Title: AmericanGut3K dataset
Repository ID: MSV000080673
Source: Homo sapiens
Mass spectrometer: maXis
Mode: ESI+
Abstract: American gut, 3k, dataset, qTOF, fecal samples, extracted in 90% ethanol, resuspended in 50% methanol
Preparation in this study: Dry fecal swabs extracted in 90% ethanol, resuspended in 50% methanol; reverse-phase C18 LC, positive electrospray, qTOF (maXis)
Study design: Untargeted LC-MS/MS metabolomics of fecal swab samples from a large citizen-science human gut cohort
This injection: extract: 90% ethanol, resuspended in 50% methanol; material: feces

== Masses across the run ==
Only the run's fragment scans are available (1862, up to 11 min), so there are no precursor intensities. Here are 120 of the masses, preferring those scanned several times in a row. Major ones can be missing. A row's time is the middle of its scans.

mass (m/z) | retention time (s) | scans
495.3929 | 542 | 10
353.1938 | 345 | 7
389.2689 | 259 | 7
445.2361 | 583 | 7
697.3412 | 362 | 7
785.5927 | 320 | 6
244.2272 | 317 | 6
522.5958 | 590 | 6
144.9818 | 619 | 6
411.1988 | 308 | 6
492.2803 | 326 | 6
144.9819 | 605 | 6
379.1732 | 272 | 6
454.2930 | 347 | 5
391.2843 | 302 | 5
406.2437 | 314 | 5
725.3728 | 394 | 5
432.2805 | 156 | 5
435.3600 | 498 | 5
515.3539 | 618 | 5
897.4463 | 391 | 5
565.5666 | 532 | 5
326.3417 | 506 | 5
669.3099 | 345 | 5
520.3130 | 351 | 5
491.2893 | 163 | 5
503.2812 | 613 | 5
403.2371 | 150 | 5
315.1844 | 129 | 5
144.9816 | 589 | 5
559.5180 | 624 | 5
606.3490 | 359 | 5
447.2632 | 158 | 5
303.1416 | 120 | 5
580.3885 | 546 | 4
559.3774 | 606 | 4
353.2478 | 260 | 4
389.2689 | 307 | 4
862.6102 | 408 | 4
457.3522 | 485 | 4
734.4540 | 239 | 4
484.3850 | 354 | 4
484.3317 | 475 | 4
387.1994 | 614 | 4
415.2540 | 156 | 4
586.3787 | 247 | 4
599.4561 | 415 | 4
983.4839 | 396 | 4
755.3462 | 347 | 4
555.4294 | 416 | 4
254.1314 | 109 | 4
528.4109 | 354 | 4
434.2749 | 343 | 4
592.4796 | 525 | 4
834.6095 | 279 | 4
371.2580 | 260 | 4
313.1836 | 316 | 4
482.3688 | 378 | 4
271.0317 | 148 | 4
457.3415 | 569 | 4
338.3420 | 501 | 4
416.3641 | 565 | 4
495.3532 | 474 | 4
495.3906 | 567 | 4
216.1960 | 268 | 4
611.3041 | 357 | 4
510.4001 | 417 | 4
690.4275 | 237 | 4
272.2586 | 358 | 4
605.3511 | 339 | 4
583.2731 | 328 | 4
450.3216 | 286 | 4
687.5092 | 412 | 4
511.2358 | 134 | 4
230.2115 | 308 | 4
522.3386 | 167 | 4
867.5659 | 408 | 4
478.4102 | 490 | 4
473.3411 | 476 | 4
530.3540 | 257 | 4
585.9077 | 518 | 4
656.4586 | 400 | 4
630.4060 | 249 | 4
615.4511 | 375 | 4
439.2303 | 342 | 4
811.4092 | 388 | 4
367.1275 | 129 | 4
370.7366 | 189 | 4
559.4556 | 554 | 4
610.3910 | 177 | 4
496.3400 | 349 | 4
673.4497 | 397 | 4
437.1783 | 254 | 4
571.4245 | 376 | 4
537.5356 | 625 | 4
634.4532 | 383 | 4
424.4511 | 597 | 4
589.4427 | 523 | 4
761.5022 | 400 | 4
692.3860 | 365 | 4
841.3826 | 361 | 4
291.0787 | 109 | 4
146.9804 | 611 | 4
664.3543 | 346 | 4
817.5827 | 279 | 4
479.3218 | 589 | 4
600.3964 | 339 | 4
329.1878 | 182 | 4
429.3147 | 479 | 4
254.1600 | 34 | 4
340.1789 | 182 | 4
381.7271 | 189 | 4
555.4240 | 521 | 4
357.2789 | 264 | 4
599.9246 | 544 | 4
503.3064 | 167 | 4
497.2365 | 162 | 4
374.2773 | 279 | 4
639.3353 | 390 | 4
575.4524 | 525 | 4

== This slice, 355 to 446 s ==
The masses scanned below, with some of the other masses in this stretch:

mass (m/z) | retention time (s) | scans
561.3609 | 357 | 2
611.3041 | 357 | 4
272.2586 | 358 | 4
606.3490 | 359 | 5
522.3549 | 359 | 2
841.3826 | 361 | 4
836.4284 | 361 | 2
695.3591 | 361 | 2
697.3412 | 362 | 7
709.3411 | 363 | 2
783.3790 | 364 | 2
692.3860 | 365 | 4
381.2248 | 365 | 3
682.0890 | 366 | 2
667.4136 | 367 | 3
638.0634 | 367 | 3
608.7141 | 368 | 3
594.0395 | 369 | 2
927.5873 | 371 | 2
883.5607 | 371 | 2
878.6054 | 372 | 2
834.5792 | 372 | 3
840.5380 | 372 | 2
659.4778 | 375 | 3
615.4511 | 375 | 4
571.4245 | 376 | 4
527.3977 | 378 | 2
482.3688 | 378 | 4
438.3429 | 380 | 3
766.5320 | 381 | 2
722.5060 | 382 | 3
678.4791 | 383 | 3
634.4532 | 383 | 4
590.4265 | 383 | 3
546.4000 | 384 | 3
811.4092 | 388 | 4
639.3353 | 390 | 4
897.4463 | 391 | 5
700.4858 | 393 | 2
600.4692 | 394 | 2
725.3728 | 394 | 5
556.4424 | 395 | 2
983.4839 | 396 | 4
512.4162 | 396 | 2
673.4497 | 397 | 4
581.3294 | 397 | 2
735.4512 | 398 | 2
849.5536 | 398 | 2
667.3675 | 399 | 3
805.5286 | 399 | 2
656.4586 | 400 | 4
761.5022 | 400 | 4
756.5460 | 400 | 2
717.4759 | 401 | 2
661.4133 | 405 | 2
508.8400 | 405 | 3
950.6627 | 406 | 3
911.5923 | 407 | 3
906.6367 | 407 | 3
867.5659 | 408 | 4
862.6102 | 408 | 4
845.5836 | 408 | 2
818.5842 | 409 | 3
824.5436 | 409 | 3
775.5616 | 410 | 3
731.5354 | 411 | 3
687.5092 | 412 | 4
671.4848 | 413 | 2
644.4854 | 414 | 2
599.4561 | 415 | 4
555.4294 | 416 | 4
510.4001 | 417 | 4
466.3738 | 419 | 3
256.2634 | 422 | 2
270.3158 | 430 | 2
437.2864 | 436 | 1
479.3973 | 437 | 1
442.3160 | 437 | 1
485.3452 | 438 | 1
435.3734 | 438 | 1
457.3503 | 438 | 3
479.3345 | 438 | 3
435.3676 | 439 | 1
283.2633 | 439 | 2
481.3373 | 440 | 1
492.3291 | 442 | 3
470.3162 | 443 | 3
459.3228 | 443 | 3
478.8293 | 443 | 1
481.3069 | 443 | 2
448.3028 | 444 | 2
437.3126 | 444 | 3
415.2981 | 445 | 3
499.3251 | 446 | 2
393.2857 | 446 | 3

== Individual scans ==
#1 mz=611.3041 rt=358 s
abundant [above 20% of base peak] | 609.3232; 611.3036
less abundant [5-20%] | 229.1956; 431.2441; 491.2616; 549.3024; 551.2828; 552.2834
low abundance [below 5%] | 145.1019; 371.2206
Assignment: Best ion formula, uncertain: C29H48NaO12+. This scan alone may not settle the call. Confidence 0.88.
Peaks:
  m/z 145.1019 C11H13+
  m/z 229.1956 C17H25+
  m/z 371.2206 C21H32NaO4+
  m/z 549.3024 C28H46NaO9+
  m/z 611.3036 precursor

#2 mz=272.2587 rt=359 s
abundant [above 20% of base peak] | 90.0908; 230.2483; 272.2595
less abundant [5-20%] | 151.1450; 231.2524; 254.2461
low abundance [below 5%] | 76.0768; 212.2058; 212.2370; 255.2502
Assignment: Ion C16H34NO2+, likely [M+H]+ of C16H33NO2; structure open. This scan alone may not settle the call. Confidence 0.77.
Possible structures for C16H33NO2 [M+H]+ (probability):
  N-(3-hydroxybutyl)dodecanamide, CCCCCCCCCCCC(=O)NCCC(C)O, p=10%
  other, p=90%
Peaks:
  m/z 90.0908 C4H12NO+
  m/z 212.2370 C14H30N+
  m/z 230.2483 C14H32NO+
  m/z 254.2461 C16H32NO+
  m/z 272.2595 precursor

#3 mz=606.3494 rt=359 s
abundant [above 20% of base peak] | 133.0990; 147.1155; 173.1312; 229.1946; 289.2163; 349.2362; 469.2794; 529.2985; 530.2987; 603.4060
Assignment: Best ion formula, uncertain: C29H52NO12+. This scan alone may not settle the call. Confidence 0.78.
Peaks:
  m/z 147.1155 C11H15+
  m/z 173.1312 C13H17+
  m/z 229.1946 C17H25+
  m/z 289.2163 C19H29O2+
  m/z 349.2362 C21H33O4+
  m/z 469.2794 C25H41O8+
  m/z 529.2985 C27H45O10+

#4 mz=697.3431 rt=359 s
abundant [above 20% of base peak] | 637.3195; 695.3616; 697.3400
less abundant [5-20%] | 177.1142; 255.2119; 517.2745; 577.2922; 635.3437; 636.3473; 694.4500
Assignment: Best ion formula, uncertain: C33H54NaO14+. This scan alone may not settle the call.

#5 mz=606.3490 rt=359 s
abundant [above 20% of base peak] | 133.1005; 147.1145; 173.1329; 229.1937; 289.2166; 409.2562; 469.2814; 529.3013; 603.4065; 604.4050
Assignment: Best ion formula, uncertain: C29H52NO12+. This scan alone may not settle the call. Confidence 0.77.
Peaks:
  m/z 173.1329 C13H17+
  m/z 229.1937 C17H25+
  m/z 289.2166 C19H29O2+
  m/z 409.2562 C23H37O6+
  m/z 529.3013 C27H45O10+

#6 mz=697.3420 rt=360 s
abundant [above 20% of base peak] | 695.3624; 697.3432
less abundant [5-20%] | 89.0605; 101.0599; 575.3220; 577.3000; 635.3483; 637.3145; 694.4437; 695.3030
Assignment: Best ion formula, uncertain: C33H54NaO14+. This scan alone may not settle the call.

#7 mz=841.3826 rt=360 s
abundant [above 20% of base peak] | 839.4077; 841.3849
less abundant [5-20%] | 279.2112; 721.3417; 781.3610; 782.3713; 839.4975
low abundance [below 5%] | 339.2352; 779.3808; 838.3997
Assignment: Best ion formula, uncertain: C41H54N8NaO10+. This scan alone may not settle the call. Confidence 0.78.
Peaks:
  m/z 279.2112 C21H27+
  m/z 781.3610 C39H50N8NaO8+
  m/z 841.3849 precursor

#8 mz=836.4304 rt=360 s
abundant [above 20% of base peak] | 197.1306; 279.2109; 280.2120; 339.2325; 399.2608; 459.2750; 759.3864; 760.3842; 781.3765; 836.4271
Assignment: Best ion formula, uncertain: C39H66NO18+. Another ion of the same compound would help confirm this. Confidence 0.54.
Peaks:
  m/z 279.2109 C21H27+
  m/z 339.2325 C23H31O2+
  m/z 399.2608 C21H37NO6+•
  m/z 459.2750 C27H39O6+
  m/z 759.3864 C33H61NO18+•
  m/z 760.3842 C37H60O16+•
  m/z 836.4271 precursor

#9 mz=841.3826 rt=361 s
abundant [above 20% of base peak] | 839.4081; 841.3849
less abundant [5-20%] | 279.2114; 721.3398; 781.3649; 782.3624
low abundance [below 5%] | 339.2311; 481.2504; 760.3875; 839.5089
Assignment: Best ion formula, uncertain: C41H54N8NaO10+. This scan alone may not settle the call. Confidence 0.77.
Peaks:
  m/z 279.2114 C21H27+
  m/z 339.2311 C23H31O2+
  m/z 782.3624 C40H51N6NaO9+•
  m/z 841.3849 precursor

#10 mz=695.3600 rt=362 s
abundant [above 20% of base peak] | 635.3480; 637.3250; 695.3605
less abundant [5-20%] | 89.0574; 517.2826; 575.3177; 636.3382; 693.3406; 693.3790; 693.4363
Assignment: Best ion formula, uncertain: C36H55O13+. This scan alone may not settle the call.

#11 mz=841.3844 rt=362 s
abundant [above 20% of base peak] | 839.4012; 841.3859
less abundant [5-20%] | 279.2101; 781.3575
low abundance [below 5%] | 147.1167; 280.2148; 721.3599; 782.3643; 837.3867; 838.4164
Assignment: Best ion formula, uncertain: C41H54N8NaO10+. This scan alone may not settle the call.

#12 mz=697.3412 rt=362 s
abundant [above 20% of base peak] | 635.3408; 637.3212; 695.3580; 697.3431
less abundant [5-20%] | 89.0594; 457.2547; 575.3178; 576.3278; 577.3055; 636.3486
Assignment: Best ion formula, uncertain: C33H54NaO14+. This scan alone may not settle the call.

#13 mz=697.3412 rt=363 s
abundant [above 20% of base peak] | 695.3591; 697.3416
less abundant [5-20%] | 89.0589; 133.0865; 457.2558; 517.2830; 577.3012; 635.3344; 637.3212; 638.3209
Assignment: Best ion formula, uncertain: C33H54NaO14+. This scan alone may not settle the call.

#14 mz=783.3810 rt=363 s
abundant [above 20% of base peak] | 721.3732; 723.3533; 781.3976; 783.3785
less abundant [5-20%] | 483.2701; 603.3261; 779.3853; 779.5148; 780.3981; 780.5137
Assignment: Not annotated.

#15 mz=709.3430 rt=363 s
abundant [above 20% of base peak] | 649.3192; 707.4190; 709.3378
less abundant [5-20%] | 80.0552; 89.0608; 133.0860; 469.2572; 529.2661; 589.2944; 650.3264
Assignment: Best ion formula, uncertain: C34H54NaO14+. This scan alone may not settle the call.

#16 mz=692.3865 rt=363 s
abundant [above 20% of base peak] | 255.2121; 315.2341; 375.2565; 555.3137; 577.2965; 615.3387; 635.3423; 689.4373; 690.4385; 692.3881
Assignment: Best ion formula, uncertain: C33H58NO14+. This scan alone may not settle the call. Confidence 0.74.
Peaks:
  m/z 375.2565 C26H33NO+•
  m/z 555.3137 C29H47O10+
  m/z 577.2965 C31H45O10+
  m/z 615.3387 C31H51O12+
  m/z 692.3881 precursor

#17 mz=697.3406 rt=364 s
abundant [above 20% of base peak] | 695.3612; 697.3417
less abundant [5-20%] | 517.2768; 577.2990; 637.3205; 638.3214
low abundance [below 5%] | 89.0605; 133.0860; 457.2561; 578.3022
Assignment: Best ion formula, uncertain: C33H54NaO14+. This scan alone may not settle the call. Confidence 0.80.
Peaks:
  m/z 89.0605 C4H9O2+
  m/z 457.2561 C25H38NaO6+
  m/z 517.2768 C27H42NaO8+
  m/z 578.3022 C29H47NaO10+•
  m/z 697.3417 precursor

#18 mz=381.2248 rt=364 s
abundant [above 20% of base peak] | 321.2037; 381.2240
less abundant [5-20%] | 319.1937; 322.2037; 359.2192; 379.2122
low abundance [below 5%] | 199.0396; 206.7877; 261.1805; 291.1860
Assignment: Best ion formula, uncertain: C19H34NaO6+.

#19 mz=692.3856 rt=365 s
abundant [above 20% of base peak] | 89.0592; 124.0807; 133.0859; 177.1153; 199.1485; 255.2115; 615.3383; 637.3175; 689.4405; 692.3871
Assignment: Best ion formula, uncertain: C33H58NO14+. This scan alone may not settle the call. Confidence 0.79.
Peaks:
  m/z 89.0592 C4H9O2+
  m/z 199.1485 C15H19+
  m/z 255.2115 C19H27+
  m/z 615.3383 C31H51O12+
  m/z 692.3871 precursor

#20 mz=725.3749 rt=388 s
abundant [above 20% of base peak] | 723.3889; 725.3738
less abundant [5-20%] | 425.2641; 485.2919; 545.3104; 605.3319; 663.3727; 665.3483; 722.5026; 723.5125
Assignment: Best ion formula, uncertain: C35H58NaO14+. This scan alone may not settle the call. Confidence 0.70.
Peaks:
  m/z 425.2641 C25H38NaO4+
  m/z 485.2919 C22H45O11+
  m/z 545.3104 C29H46NaO8+
  m/z 663.3727 C34H56NaO11+
  m/z 665.3483 C33H54NaO12+
  m/z 725.3738 precursor

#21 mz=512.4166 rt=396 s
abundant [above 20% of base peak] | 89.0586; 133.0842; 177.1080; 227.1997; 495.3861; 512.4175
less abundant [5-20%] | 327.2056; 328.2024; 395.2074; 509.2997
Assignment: Ion C26H58NO8+, likely [M+NH4]+ of C26H54O8; structure open.

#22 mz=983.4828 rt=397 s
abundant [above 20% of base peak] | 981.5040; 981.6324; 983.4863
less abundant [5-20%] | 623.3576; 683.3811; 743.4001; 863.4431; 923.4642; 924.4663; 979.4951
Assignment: Best ion formula, uncertain: C47H76NaO20+. This scan alone may not settle the call.

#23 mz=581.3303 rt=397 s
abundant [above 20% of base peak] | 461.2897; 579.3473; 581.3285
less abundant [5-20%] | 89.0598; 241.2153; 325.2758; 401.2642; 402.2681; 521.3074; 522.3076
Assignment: Best ion formula, uncertain: C31H49O10+. This scan alone may not settle the call.

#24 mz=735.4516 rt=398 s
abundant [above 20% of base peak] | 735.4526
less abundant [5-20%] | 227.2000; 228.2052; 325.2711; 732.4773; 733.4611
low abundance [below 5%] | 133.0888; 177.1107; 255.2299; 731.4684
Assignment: Best ion formula, uncertain: C35H68NaO14+. Another ion of the same compound would help confirm this.

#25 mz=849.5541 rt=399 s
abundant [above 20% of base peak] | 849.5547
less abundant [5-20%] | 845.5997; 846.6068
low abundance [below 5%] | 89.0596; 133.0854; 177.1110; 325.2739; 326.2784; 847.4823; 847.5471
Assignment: Small ions: 89.0596 C4H9O2+.

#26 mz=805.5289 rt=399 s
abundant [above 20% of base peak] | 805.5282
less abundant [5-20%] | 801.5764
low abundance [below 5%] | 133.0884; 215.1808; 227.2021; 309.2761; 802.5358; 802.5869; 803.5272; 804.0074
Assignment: No annotation.

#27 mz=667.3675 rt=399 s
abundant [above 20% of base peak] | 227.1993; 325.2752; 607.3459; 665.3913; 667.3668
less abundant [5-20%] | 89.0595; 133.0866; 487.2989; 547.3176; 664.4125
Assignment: Precursor loses C2H4O2 to 607.3459. Small ions: 89.0595 C4H9O2+.

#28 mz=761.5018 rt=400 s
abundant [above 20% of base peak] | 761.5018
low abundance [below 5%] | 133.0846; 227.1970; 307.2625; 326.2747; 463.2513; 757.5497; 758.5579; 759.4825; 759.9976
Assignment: Best ion formula, uncertain: C40H73O13+. This scan alone may not settle the call.

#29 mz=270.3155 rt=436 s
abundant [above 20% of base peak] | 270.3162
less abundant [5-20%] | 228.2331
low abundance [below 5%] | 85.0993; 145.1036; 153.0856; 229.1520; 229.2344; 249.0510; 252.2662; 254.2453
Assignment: Best ion formula, uncertain: C18H40N+.

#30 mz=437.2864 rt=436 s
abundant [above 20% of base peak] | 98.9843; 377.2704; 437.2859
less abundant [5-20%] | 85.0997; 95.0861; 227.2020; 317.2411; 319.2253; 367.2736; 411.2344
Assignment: Best ion formula, uncertain: C23H42NaO6+. This scan alone may not settle the call.

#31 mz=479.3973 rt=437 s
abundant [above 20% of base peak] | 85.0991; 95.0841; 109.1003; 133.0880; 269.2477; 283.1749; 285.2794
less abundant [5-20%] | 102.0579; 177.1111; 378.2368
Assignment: Best ion formula, uncertain: C26H55O7+. This scan alone may not settle the call.

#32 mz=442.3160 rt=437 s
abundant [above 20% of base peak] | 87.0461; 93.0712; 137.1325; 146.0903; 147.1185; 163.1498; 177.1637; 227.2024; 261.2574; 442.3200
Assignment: Composition C24H44NO6+; not identified further.

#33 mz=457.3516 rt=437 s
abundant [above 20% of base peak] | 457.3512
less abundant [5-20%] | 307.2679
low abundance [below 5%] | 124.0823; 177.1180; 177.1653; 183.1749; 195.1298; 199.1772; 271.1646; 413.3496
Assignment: Best ion formula, uncertain: C26H49O6+. This scan alone may not settle the call.

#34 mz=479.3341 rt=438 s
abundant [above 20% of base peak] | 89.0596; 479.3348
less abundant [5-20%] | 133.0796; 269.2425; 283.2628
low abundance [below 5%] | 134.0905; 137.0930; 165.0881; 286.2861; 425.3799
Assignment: Best ion formula, uncertain: C28H47O6+. This scan alone may not settle the call.

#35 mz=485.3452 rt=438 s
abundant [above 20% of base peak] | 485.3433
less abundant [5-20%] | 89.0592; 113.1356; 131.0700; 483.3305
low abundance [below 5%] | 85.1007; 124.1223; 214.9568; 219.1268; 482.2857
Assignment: Best ion formula, uncertain: C27H49O7+. This scan alone may not settle the call.

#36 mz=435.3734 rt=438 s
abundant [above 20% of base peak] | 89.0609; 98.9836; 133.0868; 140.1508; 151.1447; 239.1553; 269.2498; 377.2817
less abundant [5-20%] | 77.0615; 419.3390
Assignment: Unassigned.

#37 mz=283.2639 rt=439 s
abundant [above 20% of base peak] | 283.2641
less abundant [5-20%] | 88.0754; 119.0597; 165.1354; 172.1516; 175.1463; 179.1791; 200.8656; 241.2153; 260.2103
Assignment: Best ion formula, uncertain: C18H35O2+. This scan alone may not settle the call.

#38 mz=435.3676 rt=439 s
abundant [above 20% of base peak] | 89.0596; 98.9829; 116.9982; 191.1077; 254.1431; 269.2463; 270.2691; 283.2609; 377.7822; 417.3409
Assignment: Composition C24H51O6+; not identified further. This scan alone may not settle the call.

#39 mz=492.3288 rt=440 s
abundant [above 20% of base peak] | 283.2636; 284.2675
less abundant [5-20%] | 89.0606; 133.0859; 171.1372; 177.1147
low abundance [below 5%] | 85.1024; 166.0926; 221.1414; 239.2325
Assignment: Best ion formula, uncertain: C28H46NO6+. This scan alone may not settle the call. Confidence 0.71.
Peaks:
  m/z 171.1372 C10H19O2+
  m/z 283.2636 C18H35O2+

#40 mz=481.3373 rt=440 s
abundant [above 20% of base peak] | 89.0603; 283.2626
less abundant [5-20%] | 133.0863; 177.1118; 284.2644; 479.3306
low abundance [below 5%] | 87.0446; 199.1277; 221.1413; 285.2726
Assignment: Small ions: 89.0603 C4H9O2+.

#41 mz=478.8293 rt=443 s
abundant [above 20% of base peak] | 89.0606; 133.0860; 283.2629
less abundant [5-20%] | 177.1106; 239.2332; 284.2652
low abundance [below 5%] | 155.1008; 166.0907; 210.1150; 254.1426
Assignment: Small ions: 89.0606 C4H9O2+.

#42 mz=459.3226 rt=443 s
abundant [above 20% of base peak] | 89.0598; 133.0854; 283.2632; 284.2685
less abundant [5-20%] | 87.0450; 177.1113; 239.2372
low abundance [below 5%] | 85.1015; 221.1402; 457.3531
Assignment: Best ion formula, uncertain: C27H43N2O4+. This scan alone may not settle the call. Confidence 0.70.
Peaks:
  m/z 239.2372 C16H31O+
  m/z 283.2632 C18H35O2+

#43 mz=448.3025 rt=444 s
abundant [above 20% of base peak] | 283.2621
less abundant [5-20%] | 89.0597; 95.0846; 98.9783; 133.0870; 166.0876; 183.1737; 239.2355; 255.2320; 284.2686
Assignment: Best ion formula, uncertain: C26H42NO5+. This scan alone may not settle the call. Confidence 0.81.
Peaks:
  m/z 95.0846 C7H11+
  m/z 183.1737 C12H23O+
  m/z 239.2355 C16H31O+
  m/z 255.2320 C16H31O2+
  m/z 283.2621 C18H35O2+

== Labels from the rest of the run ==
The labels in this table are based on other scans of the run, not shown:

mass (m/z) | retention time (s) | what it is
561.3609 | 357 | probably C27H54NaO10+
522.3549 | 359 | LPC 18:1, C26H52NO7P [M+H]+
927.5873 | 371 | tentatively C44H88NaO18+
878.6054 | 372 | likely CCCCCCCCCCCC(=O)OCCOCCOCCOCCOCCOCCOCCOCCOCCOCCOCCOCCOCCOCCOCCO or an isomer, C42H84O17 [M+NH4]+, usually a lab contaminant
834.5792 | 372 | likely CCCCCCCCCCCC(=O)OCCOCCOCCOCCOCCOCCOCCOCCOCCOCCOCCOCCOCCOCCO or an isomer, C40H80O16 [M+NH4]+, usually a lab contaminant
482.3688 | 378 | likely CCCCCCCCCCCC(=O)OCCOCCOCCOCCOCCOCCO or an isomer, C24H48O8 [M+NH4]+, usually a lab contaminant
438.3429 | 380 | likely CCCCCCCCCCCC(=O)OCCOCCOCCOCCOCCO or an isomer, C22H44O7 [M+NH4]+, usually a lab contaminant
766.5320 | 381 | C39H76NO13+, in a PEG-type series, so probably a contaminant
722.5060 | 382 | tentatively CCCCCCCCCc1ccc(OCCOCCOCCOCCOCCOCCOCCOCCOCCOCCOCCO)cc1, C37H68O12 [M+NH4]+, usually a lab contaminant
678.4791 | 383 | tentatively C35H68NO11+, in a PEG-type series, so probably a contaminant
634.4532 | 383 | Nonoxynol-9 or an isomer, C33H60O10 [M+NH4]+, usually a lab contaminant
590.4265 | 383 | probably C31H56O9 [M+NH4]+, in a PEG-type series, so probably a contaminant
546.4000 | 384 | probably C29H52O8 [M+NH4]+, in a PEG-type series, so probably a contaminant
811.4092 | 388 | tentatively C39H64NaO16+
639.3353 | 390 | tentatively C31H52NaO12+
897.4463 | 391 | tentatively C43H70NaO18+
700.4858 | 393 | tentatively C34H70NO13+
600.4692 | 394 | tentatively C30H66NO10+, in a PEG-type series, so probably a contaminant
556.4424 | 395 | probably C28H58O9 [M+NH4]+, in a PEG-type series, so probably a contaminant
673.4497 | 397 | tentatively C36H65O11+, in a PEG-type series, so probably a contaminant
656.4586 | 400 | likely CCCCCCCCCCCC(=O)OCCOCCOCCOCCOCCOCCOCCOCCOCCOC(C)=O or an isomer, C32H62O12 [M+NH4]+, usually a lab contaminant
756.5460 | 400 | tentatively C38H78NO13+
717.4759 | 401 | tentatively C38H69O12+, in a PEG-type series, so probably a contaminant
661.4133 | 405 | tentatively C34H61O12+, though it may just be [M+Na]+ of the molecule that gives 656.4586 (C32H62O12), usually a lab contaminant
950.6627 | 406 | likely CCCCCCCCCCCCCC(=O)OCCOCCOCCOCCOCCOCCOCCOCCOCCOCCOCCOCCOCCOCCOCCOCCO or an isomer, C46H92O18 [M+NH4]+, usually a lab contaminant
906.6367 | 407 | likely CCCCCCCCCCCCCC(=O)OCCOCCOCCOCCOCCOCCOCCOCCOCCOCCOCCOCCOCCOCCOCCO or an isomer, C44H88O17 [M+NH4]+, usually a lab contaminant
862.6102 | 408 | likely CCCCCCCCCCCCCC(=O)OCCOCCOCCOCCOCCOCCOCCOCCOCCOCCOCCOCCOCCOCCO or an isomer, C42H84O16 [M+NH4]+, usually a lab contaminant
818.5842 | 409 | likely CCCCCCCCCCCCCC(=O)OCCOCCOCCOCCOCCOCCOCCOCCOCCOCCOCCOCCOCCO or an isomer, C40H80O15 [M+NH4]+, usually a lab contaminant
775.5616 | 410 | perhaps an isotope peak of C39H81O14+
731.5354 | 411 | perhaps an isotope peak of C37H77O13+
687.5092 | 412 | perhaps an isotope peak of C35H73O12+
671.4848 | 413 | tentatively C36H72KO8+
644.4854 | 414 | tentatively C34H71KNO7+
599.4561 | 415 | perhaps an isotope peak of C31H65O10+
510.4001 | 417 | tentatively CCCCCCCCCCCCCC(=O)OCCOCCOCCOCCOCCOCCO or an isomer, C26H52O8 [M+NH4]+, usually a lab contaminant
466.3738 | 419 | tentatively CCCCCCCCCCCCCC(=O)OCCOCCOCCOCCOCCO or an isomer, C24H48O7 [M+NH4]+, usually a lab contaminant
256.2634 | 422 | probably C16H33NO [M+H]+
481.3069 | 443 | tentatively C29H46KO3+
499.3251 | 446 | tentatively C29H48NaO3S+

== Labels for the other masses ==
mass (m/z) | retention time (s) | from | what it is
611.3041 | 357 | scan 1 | tentatively C29H48NaO12+
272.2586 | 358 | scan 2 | probably C16H33NO2 [M+H]+
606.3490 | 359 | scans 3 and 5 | tentatively C29H52NO12+
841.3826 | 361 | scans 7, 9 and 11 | tentatively C41H54N8NaO10+
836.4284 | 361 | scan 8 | tentatively C39H66NO18+
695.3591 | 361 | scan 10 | tentatively C36H55O13+
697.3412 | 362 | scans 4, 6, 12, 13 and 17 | tentatively C33H54NaO14+
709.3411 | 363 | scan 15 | tentatively C34H54NaO14+
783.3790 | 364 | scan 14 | no label
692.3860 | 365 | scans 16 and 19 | tentatively C33H58NO14+
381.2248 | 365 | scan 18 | tentatively C19H34NaO6+
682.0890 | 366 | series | likely a PEG-type polymer or detergent, one of a series 44.026 Da apart in neutral mass
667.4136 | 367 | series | likely a PEG-type polymer or detergent, one of a series 44.026 Da apart in neutral mass
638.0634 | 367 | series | likely a PEG-type polymer or detergent, one of a series 44.026 Da apart in neutral mass
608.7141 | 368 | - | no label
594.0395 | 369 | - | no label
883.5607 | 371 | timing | probably [M+Na]+ of the molecule that gives 878.6054 (C42H84O17), usually a lab contaminant
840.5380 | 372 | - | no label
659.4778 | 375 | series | likely a PEG-type polymer or detergent, one of a series 44.026 Da apart in neutral mass
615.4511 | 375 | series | likely a PEG-type polymer or detergent, one of a series 44.026 Da apart in neutral mass
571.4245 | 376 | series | likely a PEG-type polymer or detergent, one of a series 44.026 Da apart in neutral mass
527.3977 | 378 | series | likely a PEG-type polymer or detergent, one of a series 44.026 Da apart in neutral mass
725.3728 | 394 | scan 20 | tentatively C35H58NaO14+
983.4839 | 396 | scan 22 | tentatively C47H76NaO20+
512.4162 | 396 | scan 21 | probably C26H54O8 [M+NH4]+, in a PEG-type series, so probably a contaminant
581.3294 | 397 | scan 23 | tentatively C31H49O10+
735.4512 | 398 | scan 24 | tentatively C35H68NaO14+
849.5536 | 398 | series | likely a PEG-type polymer or detergent, one of a series 44.026 Da apart in neutral mass
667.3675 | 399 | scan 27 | no label
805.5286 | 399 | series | likely a PEG-type polymer or detergent, one of a series 44.026 Da apart in neutral mass
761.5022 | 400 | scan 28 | tentatively C40H73O13+, in a PEG-type series, so probably a contaminant
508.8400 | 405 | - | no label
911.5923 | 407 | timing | probably [M+Na]+ of the molecule that gives 906.6367 (C44H88O17), usually a lab contaminant
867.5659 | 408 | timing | probably [M+Na]+ of the molecule that gives 862.6102 (C42H84O16), usually a lab contaminant
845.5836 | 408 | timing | probably [M+H]+ of the molecule that gives 862.6102 (C42H84O16), usually a lab contaminant
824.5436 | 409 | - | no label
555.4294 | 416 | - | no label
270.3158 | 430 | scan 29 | tentatively C18H40N+
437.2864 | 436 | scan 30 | tentatively C23H42NaO6+
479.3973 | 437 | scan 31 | tentatively C26H55O7+
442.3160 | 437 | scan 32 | probably C24H44NO6+
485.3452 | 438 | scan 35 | tentatively C27H49O7+
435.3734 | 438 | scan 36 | no label
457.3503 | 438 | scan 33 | tentatively C26H49O6+
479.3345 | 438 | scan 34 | tentatively C28H47O6+
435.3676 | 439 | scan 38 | probably C24H51O6+
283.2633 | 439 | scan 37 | tentatively C18H35O2+
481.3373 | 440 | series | likely a PEG-type polymer or detergent, one of a series 44.026 Da apart in neutral mass
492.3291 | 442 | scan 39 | tentatively C28H46NO6+
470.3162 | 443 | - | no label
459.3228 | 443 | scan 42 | tentatively C27H43N2O4+
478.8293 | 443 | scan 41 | no label
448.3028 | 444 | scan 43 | tentatively C26H42NO5+
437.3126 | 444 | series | likely a PEG-type polymer or detergent, one of a series 44.026 Da apart in neutral mass
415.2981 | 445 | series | likely a PEG-type polymer or detergent, one of a series 44.026 Da apart in neutral mass
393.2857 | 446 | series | likely a PEG-type polymer or detergent, one of a series 44.026 Da apart in neutral mass

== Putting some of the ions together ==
- At 372 s, 2 masses probably come from one molecule, likely CCCCCCCCCCCC(=O)OCCOCCOCCOCCOCCOCCOCCOCCOCCOCCOCCOCCOCCOCCOCCO or an isomer (C42H84O17), usually a lab contaminant: 878.6054 [M+NH4]+ and 883.5607 [M+Na]+.
- At 407 s, 2 masses probably come from one molecule, likely CCCCCCCCCCCCCC(=O)OCCOCCOCCOCCOCCOCCOCCOCCOCCOCCOCCOCCOCCOCCOCCO or an isomer (C44H88O17), usually a lab contaminant: 906.6367 [M+NH4]+ and 911.5923 [M+Na]+.
- At 408 s, 3 masses probably come from one molecule, likely CCCCCCCCCCCCCC(=O)OCCOCCOCCOCCOCCOCCOCCOCCOCCOCCOCCOCCOCCOCCO or an isomer (C42H84O16), usually a lab contaminant: 862.6102 [M+NH4]+, 845.5836 [M+H]+ and 867.5659 [M+Na]+.